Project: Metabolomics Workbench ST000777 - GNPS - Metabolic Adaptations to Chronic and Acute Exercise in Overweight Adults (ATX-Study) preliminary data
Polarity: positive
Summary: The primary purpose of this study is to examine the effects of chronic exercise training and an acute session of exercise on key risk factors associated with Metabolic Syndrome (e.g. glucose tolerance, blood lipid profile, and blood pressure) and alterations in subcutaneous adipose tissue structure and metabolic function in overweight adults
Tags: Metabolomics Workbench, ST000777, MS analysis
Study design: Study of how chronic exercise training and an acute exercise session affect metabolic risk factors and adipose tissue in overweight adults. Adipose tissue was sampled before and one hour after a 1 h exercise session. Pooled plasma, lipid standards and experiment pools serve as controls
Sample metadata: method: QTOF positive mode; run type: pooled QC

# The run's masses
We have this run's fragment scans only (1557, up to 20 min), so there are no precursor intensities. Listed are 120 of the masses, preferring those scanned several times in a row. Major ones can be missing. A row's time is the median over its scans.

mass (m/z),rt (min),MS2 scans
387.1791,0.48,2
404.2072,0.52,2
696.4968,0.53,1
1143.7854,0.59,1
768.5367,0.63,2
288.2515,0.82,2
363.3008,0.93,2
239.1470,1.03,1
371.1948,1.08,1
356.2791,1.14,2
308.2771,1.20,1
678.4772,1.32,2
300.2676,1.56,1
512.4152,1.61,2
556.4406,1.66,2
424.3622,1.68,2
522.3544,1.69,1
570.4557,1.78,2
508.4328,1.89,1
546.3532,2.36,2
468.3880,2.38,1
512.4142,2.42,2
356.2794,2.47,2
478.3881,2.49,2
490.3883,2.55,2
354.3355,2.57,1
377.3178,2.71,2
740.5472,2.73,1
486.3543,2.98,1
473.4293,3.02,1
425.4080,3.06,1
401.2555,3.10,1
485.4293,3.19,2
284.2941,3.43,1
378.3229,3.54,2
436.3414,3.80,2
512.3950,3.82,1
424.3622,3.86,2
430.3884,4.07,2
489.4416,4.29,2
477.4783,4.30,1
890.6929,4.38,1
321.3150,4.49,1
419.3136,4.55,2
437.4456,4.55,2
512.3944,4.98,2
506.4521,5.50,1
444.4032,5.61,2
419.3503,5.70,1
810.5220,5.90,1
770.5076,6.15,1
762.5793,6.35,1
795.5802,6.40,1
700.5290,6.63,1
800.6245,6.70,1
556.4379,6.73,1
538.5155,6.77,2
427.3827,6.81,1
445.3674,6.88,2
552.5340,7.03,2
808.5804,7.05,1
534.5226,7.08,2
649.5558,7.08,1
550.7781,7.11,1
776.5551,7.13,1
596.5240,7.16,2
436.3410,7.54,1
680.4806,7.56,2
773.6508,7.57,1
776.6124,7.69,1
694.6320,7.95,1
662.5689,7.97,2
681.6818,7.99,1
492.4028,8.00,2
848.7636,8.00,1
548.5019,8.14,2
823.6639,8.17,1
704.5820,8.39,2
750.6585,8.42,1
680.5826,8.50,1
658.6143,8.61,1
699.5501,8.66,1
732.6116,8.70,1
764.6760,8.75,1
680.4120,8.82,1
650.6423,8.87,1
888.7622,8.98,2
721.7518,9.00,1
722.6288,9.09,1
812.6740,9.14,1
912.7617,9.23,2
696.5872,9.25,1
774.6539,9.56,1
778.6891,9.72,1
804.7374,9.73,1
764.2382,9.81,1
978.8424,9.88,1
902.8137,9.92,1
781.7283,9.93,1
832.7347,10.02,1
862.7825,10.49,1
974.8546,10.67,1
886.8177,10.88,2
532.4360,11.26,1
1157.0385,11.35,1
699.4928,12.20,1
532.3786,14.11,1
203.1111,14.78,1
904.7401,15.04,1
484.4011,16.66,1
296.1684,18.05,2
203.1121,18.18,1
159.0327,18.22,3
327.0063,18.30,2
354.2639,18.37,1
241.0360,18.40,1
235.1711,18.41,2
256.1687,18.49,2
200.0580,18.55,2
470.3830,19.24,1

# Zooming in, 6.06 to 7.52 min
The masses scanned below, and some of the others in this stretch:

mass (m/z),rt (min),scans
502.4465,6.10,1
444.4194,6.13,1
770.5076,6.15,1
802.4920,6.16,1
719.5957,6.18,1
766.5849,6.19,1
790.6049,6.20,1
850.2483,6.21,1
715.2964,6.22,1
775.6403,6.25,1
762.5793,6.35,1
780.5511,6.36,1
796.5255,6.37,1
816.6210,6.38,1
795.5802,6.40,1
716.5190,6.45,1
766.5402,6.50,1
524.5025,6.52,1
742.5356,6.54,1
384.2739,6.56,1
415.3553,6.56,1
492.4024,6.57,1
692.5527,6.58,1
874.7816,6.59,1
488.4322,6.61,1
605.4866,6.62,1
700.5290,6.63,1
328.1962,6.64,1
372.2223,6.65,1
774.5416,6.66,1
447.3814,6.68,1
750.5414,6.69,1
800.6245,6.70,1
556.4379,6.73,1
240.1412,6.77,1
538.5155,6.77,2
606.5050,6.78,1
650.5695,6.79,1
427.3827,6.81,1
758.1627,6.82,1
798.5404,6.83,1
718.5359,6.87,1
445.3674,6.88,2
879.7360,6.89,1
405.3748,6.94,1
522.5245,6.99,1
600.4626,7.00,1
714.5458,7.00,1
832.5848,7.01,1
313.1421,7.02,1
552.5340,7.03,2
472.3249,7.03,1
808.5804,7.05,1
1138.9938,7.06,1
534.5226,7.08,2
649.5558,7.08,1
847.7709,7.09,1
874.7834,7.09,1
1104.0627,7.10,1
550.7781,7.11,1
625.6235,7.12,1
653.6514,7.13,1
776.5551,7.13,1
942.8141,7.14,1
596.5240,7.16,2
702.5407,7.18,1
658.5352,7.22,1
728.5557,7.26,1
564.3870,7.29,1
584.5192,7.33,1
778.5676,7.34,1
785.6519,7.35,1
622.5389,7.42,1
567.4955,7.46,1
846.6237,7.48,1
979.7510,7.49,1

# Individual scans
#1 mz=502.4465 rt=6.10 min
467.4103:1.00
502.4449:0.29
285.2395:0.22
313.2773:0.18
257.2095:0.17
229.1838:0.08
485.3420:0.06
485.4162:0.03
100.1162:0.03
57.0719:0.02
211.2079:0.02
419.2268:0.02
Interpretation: Precursor loses H2O + NH3 to 467.4103. C29H60NO5+; most likely C29H56O5 as [M+NH4]+. No structure assigned. This scan alone may not settle the call.

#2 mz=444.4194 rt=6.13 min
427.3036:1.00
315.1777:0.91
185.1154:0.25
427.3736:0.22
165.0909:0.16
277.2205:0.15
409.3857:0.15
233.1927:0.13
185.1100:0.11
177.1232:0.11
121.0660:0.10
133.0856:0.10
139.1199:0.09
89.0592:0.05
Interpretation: Precursor loses H2O + NH3 to 409.3857. Fragments with one fitting formula: 89.0592 C4H9O2+. Formula: undetermined. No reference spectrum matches.

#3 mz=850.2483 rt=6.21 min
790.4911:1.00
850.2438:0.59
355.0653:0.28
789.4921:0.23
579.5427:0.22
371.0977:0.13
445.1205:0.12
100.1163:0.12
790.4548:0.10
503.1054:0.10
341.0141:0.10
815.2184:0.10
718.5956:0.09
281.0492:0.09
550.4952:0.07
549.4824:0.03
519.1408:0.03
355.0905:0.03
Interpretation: Reads as siloxane background ion. This scan alone may not settle the call.

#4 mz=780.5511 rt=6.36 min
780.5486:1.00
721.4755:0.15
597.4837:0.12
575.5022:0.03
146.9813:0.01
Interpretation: C42H80NNaO8P+; most likely C42H80NO8P as [M+Na]+. No structure assigned. This scan alone may not settle the call.

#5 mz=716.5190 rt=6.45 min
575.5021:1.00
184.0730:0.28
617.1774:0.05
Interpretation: Fragment formulas: 575.5021 C37H67O4+, 184.0730 C5H15NO4P+. Composition C39H75NO8P+; not identified further. Class: Glycerophospholipids.

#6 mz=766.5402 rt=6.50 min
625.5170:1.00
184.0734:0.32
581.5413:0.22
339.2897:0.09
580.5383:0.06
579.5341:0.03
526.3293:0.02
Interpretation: Fragment formulas: 339.2897 C21H39O3+, 184.0734 C5H15NO4P+. Composition C43H77NO8P+; not identified further.

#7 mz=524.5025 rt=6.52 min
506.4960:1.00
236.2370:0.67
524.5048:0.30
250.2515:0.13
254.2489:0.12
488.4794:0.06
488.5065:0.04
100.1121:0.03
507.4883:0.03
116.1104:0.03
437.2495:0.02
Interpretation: Precursor loses H2O to 506.4960. Fragment formulas: 506.4960 C33H64NO2+, 254.2489 C16H32NO+, 236.2370 C16H30N+. Probably Cer 33:1;O2, C33H65NO3, as [M+H]+.

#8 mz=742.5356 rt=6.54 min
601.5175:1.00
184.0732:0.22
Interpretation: Precursor loses C2H8NO4P to 601.5175. Fragment formulas: 601.5175 C39H69O4+, 184.0732 C5H15NO4P+. Best ion formula, uncertain: C41H77NO8P+.

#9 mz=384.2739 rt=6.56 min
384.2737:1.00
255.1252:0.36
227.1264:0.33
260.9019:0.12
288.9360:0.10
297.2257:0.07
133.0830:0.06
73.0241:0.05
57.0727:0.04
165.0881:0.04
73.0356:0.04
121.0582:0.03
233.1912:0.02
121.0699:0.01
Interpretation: Best ion formula, uncertain: C21H38NO5+. This scan alone may not settle the call.

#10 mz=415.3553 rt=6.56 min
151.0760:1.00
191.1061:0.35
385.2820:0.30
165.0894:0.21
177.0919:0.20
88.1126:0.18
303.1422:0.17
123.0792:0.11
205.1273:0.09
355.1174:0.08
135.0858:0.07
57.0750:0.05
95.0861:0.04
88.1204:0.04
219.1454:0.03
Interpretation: Fragments with one fitting formula: 151.0760 C9H11O2+, 88.1126 C5H14N+. Formula: undetermined. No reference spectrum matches.

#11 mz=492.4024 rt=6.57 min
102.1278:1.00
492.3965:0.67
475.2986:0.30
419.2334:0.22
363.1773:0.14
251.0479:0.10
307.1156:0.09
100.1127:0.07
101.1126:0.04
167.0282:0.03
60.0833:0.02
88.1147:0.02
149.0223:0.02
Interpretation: Fragments with one fitting formula: 102.1278 C6H16N+, 100.1127 C6H14N+. Tentative formulas, best first: C30H54NO4+ 0.34. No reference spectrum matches.

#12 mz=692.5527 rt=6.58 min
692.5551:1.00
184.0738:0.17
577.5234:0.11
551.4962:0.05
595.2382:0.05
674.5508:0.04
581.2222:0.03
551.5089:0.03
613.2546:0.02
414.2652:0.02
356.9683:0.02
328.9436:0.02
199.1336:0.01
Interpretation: Fragments: 674.5508 C38H77NO6P+, 199.1336 C11H19O3+, 184.0738 C5H15NO4P+. Level 3: PC O-30:0 | C38H78NO7P | [M+H]+.

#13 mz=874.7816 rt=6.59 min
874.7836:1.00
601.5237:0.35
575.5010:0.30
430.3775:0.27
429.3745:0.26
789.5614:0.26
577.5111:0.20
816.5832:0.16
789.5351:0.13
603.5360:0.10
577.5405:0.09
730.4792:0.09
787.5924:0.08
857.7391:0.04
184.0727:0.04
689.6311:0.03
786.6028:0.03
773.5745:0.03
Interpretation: Fragment formulas: 603.5360 C39H71O4+, 575.5010 C37H67O4+, 429.3745 C29H49O2+. Composition C55H104NO6+; not identified further.

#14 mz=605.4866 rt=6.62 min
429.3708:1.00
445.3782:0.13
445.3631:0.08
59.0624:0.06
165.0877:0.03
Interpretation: Tentative formulas, best first: C36H65N2O5+ 0.35. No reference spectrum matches.

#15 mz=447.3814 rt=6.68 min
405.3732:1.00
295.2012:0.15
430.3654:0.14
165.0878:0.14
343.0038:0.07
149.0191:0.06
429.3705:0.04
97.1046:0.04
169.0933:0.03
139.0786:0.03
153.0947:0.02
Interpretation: Precursor loses C2H2O to 405.3732. Tentative formulas, best first: C29H51O3+ 0.55. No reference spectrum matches.

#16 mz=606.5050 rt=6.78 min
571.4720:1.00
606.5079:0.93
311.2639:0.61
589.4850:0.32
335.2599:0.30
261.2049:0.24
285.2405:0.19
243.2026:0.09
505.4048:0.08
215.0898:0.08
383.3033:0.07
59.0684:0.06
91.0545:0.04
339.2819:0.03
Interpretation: Assigned product ions: 589.4850 C37H65O5+, 571.4720 C37H63O4+, 335.2599 C21H35O3+. C37H68NO5+; most likely C37H64O5 as [M+NH4]+. No structure assigned.

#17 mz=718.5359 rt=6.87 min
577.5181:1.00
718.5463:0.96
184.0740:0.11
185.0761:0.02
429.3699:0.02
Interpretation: Assigned ions: 577.5181 C37H69O4+, 184.0740 C5H15NO4P+. Composition C39H77NO8P+; not identified further. Class: Glycerophospholipids.

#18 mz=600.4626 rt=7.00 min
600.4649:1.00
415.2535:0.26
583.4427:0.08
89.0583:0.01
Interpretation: Likely Polidocanol, CCCCCCCCCCCCOCCOCCOCCOCCOCCOCCOCCOCCOCCO or a close isomer (C30H62O10, [M+NH4]+). This scan alone may not settle the call.

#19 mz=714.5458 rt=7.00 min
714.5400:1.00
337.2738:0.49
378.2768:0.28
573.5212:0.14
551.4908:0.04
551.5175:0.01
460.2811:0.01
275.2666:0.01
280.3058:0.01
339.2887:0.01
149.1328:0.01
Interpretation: Assigned product ions: 378.2768 C19H41NO4P+, 337.2738 C21H37O3+. Best ion formula, uncertain: C40H77NO7P+.

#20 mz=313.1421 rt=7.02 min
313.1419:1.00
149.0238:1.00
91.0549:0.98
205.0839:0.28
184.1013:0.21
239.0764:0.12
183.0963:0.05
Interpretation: Peaks explained: 149.0238 C8H5O3+, 91.0549 C7H7+. Likely Benzyl butyl phthalate, CCCCOC(=O)c1ccccc1C(=O)OCc1ccccc1 or a close isomer (C19H20O4, [M+H]+).
Chance of each structure for C19H20O4 [M+H]+:
- Benzyl butyl phthalate, CCCCOC(=O)c1ccccc1C(=O)OCc1ccccc1 (0.45)
- none of these (0.55)

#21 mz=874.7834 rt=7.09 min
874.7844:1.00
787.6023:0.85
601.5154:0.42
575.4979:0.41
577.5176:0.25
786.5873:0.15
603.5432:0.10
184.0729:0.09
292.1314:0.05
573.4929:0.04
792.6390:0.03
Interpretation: Best ion formula, uncertain: C55H104NO6+. This spectrum alone may not be enough to confirm it.

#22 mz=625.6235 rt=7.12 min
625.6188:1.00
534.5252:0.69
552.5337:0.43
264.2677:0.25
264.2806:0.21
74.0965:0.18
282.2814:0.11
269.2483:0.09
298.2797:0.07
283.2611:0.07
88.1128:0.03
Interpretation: Fragments with one fitting formula: 74.0965 C4H12N+. Tentative formulas, best first: C39H81N2O3+ 0.28. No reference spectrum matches.

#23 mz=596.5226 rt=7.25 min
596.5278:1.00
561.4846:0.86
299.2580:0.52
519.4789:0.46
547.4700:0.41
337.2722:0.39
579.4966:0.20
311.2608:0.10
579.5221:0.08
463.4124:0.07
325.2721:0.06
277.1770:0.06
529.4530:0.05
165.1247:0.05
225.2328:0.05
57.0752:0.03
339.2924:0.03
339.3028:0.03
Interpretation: Assigned product ions: 547.4700 C35H63O4+, 519.4789 C34H63O3+, 299.2580 C18H35O3+. Fragments are those of a diacylglycerol. Mass fits DG 15:0_18:2, C36H66O5, as [M+NH4]+.

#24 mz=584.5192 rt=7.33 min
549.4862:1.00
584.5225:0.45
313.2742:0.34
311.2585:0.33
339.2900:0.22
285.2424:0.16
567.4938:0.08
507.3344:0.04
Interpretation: Assigned product ions: 549.4862 C35H65O4+, 313.2742 C19H37O3+. C35H70NO5+; most likely C35H66O5 as [M+NH4]+. No structure assigned. Class: Glycerolipids.

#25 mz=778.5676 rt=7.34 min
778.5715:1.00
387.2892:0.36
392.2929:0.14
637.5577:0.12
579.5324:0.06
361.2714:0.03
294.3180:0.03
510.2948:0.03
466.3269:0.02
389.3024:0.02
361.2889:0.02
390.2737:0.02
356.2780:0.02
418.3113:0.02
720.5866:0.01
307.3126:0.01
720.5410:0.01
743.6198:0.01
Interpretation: Fragment formulas: 637.5577 C43H73O3+, 579.5324 C37H71O4+, 387.2892 C25H39O3+. Composition C45H81NO7P+; not identified further.

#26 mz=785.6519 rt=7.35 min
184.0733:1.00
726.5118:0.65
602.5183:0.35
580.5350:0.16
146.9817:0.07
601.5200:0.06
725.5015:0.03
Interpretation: [M+H]+ of SM 40:2;O2, C45H89N2O6P.

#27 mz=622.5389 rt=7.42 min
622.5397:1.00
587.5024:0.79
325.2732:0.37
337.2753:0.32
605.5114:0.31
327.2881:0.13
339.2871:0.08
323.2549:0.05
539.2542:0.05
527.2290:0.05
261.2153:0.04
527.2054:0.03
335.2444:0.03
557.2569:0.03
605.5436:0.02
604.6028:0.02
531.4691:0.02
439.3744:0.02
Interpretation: Assigned ions: 587.5024 C38H67O4+, 325.2732 C20H37O3+. [M+NH4]+ of DG 35:3, C38H68O5 (rule-based lipid annotation).

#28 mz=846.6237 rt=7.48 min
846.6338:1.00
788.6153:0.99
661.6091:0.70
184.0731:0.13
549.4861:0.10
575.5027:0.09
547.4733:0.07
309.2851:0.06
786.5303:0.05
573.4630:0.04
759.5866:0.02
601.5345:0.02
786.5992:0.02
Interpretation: Assigned product ions: 788.6153 C44H87NO8P+, 575.5027 C37H67O4+, 549.4861 C35H65O4+, 547.4733 C35H63O4+. Fragments are those of a phosphatidylserine. Mass fits PS 40:1, C46H88NO10P, as [M+H]+.

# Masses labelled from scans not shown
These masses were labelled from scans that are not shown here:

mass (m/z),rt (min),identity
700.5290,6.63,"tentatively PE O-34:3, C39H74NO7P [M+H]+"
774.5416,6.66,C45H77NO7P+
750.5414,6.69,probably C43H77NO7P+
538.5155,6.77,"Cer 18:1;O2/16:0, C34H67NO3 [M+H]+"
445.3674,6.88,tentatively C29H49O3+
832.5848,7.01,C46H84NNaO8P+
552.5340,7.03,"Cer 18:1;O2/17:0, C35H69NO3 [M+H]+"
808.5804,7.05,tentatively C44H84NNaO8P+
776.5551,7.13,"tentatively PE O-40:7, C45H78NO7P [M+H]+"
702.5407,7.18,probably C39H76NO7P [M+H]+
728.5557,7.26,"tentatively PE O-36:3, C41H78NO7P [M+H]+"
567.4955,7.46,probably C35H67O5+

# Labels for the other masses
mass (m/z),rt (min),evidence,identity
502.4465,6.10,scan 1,probably C29H56O5 [M+NH4]+
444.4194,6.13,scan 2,unknown
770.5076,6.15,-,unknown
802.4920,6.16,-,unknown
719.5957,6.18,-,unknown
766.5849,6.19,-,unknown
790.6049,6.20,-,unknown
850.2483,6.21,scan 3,probably a siloxane background ion
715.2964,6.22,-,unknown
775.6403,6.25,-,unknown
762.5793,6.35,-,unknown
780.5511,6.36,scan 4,probably C42H80NO8P [M+Na]+
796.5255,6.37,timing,probably [M+K]+ of the molecule that gives 780.5511 (C42H80NO8P)
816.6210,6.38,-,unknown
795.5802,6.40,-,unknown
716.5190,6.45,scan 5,C39H75NO8P+
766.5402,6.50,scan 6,probably C43H77NO8P+
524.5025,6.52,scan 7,"likely Cer 33:1;O2, C33H65NO3 [M+H]+"
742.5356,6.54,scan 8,tentatively C41H77NO8P+
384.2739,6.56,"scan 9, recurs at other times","tentatively C21H38NO5+ (perhaps background, or a peak's tail)"
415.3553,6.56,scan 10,unknown
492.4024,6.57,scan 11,unknown
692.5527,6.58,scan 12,"PC O-30:0, C38H78NO7P [M+H]+"
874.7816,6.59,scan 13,probably C55H104NO6+
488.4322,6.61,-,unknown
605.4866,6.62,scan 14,unknown
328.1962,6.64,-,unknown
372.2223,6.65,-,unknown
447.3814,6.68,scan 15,unknown
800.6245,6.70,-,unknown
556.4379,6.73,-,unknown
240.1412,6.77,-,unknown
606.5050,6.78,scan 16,probably C37H64O5 [M+NH4]+
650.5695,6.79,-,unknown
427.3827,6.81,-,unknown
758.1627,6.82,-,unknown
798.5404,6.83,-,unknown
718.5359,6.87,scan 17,C39H77NO8P+
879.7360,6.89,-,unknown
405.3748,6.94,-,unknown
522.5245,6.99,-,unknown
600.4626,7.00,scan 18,"likely Polidocanol or an isomer, C30H62O10 [M+NH4]+, usually a lab contaminant"
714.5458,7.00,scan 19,tentatively C40H77NO7P+
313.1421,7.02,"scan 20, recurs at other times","likely Benzyl butyl phthalate or an isomer, C19H20O4 [M+H]+, usually a lab contaminant (perhaps background, or a peak's tail)"
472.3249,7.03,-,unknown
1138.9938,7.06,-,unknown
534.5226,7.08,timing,probably [M+H-H2O]+ of the molecule that gives 552.5340 (Cer 18:1;O2/17:0)
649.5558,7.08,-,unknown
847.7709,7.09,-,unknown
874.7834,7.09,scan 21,tentatively C55H104NO6+
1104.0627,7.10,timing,probably [2M+H]+ of the molecule that gives 552.5340 (Cer 18:1;O2/17:0)
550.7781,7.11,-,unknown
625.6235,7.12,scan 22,unknown
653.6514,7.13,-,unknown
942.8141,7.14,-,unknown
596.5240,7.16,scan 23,"DG 15:0_18:2, C36H66O5 [M+NH4]+"
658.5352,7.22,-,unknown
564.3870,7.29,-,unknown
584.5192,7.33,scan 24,probably C35H66O5 [M+NH4]+
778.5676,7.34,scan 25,C45H81NO7P+
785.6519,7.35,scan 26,"SM 40:2;O2, C45H89N2O6P [M+H]+"
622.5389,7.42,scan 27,"DG 35:3, C38H68O5 [M+NH4]+"
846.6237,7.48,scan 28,"PS 40:1, C46H88NO10P [M+H]+"
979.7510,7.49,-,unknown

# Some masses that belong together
- At 6.36 min, 2 masses probably come from one molecule, C42H80NO8P: 780.5511 [M+Na]+ and 796.5255 [M+K]+.
- At 7.03 min, 3 masses probably come from one molecule, Cer 18:1;O2/17:0 (C35H69NO3): 552.5340 [M+H]+, 534.5226 [M+H-H2O]+ and 1104.0627 [2M+H]+.